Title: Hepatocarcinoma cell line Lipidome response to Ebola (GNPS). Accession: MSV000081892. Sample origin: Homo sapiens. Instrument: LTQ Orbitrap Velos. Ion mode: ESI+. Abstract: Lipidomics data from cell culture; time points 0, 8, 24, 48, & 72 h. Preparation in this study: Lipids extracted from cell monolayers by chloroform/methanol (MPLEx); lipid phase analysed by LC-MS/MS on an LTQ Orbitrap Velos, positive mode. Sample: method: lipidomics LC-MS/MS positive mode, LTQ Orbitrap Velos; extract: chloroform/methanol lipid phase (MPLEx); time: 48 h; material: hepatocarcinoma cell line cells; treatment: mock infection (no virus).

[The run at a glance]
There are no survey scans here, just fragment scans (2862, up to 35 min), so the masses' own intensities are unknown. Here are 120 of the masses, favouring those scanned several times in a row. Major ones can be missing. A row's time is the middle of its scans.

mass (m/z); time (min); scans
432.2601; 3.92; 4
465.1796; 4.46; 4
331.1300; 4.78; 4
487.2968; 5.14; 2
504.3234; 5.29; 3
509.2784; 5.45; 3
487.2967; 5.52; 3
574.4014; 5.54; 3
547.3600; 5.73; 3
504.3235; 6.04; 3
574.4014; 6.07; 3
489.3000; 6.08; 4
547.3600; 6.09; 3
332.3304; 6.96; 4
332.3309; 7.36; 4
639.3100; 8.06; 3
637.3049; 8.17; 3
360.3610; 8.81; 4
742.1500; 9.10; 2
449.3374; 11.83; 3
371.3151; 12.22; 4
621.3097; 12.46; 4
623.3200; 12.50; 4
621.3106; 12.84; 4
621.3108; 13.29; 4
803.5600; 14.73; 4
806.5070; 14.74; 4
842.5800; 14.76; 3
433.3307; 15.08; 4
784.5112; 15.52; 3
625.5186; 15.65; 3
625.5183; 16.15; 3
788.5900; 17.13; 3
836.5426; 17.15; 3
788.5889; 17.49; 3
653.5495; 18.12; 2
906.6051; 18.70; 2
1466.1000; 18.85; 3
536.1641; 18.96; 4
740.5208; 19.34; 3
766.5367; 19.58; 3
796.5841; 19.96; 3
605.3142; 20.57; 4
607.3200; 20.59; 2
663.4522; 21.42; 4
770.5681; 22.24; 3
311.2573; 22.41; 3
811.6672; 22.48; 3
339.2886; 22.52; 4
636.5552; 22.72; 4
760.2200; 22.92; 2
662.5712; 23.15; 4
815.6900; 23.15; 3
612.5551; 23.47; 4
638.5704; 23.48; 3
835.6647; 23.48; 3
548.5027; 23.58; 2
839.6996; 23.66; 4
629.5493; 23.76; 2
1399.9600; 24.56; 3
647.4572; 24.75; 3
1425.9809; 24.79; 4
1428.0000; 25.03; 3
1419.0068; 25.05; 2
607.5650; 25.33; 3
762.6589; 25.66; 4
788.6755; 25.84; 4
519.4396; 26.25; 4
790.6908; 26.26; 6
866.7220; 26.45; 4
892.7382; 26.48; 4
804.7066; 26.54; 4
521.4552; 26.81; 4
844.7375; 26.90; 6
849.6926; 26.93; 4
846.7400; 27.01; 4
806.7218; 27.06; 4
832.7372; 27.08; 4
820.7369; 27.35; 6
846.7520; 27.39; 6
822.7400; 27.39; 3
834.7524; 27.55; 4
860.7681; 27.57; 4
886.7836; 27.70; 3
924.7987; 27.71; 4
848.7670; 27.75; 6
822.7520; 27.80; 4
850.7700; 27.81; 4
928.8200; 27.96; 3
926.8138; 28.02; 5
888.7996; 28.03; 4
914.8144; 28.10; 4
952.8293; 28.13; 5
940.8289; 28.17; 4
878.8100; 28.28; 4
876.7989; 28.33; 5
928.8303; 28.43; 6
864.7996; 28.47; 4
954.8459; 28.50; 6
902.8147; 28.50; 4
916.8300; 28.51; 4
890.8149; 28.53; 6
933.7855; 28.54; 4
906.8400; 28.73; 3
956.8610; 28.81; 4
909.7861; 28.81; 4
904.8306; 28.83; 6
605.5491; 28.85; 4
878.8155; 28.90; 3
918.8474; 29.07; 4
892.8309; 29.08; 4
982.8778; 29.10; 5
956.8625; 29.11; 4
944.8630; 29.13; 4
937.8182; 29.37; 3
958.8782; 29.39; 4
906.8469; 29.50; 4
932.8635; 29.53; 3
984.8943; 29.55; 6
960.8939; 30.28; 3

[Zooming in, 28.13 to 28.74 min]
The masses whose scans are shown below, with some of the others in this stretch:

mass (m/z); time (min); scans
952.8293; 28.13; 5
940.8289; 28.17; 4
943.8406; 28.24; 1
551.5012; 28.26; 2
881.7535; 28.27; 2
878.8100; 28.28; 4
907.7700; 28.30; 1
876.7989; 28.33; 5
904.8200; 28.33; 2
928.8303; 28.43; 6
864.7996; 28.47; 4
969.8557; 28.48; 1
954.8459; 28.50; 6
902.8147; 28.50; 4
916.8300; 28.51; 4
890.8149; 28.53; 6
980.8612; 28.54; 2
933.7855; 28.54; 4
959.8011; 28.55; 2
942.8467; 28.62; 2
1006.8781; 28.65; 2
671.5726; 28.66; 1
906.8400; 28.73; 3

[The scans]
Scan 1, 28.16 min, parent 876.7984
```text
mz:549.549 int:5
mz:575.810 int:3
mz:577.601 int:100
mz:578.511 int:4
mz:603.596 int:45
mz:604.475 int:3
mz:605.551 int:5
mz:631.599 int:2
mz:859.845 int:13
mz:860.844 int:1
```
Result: Ion formula probably C55H106NO6+. A better scan would help confirm this.

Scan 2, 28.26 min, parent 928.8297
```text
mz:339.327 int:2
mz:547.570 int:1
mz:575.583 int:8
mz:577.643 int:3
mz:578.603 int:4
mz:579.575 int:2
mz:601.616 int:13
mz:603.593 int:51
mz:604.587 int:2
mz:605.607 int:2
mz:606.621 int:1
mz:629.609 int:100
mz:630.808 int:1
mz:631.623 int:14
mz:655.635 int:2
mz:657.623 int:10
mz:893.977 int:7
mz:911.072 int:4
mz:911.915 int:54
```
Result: Ion formula probably C59H110NO6+.
Peaks: 629.609 C39H81O5+

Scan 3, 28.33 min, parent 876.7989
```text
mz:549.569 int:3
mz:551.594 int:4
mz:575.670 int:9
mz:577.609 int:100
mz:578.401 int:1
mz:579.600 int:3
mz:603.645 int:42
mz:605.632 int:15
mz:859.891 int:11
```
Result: Ion formula probably C55H106NO6+.

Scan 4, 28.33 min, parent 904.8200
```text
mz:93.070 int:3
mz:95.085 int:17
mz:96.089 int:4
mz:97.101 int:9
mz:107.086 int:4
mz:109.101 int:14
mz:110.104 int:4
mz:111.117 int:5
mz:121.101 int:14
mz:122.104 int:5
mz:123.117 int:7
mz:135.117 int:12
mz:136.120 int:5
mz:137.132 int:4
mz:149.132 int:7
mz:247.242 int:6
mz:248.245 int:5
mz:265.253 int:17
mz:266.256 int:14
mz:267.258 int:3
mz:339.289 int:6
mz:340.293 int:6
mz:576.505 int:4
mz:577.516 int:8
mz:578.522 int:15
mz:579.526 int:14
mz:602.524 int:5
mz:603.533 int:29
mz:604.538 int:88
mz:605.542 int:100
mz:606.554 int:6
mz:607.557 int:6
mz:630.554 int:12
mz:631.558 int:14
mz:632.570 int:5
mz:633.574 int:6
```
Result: Ion formula C57H108NO6+; adduct and structure open. What was isolated is the M+2 isotope of that ion.

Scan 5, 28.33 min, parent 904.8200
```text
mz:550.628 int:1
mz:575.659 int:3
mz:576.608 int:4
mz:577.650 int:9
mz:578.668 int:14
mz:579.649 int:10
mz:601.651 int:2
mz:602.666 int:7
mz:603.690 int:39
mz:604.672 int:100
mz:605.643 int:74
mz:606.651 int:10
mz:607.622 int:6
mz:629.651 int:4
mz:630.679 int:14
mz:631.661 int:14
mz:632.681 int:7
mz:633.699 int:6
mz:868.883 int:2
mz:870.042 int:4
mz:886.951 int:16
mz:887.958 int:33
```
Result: Ion formula probably C57H108NO6+. What was isolated is the M+2 isotope of that ion.

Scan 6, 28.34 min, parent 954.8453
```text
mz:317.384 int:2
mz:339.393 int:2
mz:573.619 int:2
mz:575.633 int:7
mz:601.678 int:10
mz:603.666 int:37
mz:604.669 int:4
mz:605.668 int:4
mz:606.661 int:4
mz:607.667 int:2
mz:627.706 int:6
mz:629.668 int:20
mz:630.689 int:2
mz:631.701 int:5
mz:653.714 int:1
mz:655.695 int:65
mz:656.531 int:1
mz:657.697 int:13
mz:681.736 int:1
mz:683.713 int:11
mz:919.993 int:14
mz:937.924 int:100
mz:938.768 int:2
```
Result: Ion formula probably C61H112NO6+. A better scan would help confirm this.

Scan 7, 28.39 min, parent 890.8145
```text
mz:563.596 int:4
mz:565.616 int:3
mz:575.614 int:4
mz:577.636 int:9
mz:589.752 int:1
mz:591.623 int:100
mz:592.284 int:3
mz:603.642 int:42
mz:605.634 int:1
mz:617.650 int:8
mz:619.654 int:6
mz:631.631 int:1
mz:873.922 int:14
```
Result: Ion formula C56H108NO6+; adduct and structure open. A better scan would help confirm this.

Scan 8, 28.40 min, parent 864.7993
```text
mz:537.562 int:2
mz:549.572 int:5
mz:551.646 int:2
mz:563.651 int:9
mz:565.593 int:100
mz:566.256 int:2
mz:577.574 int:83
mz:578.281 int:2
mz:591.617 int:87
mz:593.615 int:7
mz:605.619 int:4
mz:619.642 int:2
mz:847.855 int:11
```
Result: Ion formula probably C54H106NO6+.

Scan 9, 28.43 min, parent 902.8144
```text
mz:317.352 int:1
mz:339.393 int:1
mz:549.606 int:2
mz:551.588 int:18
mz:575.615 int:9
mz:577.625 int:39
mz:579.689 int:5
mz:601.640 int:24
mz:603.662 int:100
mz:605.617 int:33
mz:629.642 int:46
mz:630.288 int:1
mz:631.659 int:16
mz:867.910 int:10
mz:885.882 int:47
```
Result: Ion formula C57H108NO6+; adduct and structure open.

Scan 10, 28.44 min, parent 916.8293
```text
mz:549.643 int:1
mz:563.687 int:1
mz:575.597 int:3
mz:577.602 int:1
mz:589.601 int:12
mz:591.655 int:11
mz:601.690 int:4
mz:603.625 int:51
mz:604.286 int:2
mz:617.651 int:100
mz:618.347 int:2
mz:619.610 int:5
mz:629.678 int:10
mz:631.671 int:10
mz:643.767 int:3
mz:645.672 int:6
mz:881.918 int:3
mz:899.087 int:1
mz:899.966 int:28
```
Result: Ion formula C58H110NO6+; adduct and structure open. A better scan would help confirm this.

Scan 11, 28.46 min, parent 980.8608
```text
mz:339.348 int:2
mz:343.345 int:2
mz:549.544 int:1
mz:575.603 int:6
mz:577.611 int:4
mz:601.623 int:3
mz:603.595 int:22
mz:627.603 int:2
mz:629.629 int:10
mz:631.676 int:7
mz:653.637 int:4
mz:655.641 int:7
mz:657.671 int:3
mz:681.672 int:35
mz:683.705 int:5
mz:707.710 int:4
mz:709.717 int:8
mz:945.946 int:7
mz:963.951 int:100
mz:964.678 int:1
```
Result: Ion formula probably C63H114NO6+. A better scan would help confirm this. Much of the strong signal is not assigned to this ion.

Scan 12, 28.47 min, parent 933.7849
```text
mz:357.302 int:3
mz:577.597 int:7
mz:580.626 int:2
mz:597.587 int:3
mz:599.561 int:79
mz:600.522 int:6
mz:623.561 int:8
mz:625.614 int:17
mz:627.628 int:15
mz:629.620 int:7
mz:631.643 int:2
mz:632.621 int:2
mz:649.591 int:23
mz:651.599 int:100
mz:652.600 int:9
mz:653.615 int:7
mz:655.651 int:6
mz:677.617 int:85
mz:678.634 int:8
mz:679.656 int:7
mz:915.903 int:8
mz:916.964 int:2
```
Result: Ion formula probably C59H106NaO6+. A better scan would help confirm this.

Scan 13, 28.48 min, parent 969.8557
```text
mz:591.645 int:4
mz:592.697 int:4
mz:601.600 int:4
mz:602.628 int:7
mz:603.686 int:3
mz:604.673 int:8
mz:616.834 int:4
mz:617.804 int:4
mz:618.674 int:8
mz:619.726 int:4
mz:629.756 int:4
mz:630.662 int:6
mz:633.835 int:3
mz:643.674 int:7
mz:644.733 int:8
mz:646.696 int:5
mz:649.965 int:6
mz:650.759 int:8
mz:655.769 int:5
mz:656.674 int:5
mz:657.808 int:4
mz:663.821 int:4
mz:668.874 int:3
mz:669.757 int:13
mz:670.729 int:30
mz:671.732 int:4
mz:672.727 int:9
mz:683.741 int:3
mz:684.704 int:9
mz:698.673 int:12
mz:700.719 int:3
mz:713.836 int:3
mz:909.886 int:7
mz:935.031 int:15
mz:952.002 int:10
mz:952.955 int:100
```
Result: Ion formula C61H113N2O6+; adduct and structure open. This ion alone may not settle the call.

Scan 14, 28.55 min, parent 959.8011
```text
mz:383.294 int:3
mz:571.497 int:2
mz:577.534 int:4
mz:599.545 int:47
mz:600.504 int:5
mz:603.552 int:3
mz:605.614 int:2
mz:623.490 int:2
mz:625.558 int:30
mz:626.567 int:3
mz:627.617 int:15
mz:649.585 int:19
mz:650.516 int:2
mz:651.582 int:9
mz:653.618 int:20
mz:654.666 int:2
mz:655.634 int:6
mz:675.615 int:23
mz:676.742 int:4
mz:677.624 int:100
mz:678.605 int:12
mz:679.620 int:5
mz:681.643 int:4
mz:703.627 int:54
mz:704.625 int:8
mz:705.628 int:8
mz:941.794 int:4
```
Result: Ion formula probably C61H108NaO6+. This ion alone may not settle the call.

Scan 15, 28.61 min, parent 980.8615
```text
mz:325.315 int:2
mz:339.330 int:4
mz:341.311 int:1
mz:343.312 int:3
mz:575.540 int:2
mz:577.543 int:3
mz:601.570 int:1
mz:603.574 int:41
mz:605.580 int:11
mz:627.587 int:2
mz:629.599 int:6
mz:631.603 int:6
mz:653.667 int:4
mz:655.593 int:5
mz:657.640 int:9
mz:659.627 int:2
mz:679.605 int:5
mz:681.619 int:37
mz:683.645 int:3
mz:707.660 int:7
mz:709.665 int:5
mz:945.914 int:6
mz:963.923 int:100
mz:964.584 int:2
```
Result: Ion formula probably C63H114NO6+. Much of the strong signal is not assigned to this ion.

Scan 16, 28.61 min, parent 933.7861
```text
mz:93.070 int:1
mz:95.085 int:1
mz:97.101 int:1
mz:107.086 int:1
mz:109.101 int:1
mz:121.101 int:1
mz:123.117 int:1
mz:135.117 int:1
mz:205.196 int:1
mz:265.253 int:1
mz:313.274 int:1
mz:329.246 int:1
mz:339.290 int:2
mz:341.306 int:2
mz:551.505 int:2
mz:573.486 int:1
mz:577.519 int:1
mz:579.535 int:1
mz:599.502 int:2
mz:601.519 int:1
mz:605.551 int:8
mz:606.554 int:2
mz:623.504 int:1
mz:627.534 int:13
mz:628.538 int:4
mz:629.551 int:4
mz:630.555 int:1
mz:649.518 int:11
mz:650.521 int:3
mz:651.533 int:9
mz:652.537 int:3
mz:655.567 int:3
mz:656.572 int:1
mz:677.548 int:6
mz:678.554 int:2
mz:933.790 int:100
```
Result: Ion formula probably C59H106NaO6+.
Peaks: 93.070 C7H9+ | 95.085 C7H11+ | 97.101 C7H13+ | 109.101 C8H13+ | 121.101 C9H13+ | 123.117 C9H15+ | 135.117 C10H15+ | 205.196 C15H25+ | 265.253 C18H33O+ | 313.274 C19H37O3+ | 329.246 C20H34NaO2+ | 339.290 C21H39O3+ | 341.306 C21H41O3+ | 551.505 C35H67O4+ | 605.551 C39H73O4+ | 649.518 C41H70NaO4+ | 677.548 C43H74NaO4+ | 933.790 C59H106NaO6+ (precursor)

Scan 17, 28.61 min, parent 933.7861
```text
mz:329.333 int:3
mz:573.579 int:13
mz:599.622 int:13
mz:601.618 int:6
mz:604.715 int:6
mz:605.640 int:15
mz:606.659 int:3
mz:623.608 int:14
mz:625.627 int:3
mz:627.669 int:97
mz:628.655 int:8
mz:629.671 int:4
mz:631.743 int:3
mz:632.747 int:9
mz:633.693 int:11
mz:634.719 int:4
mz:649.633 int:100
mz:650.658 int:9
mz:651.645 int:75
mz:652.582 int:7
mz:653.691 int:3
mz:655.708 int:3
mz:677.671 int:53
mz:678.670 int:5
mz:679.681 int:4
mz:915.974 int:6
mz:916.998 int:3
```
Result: Ion formula probably C59H106NaO6+. A better scan would help confirm this.

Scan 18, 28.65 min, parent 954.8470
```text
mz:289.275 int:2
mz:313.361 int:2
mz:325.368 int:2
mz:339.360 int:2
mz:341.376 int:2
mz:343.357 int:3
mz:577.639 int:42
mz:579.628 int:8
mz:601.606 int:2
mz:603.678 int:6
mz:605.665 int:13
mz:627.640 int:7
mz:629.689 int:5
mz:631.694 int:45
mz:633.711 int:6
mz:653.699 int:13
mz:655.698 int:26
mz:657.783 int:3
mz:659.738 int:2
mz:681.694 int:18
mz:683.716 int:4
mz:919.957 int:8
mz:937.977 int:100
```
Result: Ion formula probably C61H112NO6+.

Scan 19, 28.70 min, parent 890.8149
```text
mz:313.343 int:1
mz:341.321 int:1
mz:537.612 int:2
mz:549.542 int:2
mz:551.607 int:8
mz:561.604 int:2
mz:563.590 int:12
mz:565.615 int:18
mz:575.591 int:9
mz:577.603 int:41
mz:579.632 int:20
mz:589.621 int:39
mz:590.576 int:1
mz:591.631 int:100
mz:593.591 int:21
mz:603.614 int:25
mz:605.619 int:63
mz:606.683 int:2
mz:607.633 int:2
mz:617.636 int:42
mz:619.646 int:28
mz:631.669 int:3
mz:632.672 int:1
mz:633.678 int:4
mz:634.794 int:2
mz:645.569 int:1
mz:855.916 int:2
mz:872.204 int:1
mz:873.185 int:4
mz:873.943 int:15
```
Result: Ion formula probably C56H108NO6+.

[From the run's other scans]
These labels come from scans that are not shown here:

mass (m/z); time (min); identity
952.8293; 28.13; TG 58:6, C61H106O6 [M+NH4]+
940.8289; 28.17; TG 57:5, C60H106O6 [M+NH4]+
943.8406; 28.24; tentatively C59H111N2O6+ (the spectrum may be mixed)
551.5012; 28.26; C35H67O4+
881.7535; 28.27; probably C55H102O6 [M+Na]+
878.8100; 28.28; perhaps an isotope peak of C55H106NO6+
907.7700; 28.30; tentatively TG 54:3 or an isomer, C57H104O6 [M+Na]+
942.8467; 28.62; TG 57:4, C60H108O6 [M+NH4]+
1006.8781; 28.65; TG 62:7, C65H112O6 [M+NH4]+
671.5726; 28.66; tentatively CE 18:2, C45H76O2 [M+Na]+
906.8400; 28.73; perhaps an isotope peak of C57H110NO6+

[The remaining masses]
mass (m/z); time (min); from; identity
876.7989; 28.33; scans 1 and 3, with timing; probably [M+NH4]+ of the molecule that gives 881.7535 (C55H102O6)
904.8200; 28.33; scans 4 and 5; perhaps an isotope peak of C57H108NO6+
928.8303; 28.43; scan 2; tentatively C59H110NO6+
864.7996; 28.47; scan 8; tentatively C54H106NO6+
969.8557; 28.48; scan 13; probably C61H113N2O6+
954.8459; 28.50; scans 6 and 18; tentatively C61H112NO6+
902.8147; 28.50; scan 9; probably C57H108NO6+
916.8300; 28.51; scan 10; probably C58H110NO6+
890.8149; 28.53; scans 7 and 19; probably C56H108NO6+
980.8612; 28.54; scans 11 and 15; tentatively C63H114NO6+ (the spectrum may be mixed)
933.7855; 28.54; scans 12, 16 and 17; tentatively C59H106NaO6+
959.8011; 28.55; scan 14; tentatively C61H108NaO6+

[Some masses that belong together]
- At 28.27 min, 2 masses probably come from one molecule, C55H102O6: 881.7535 [M+Na]+ and 876.7989 [M+NH4]+.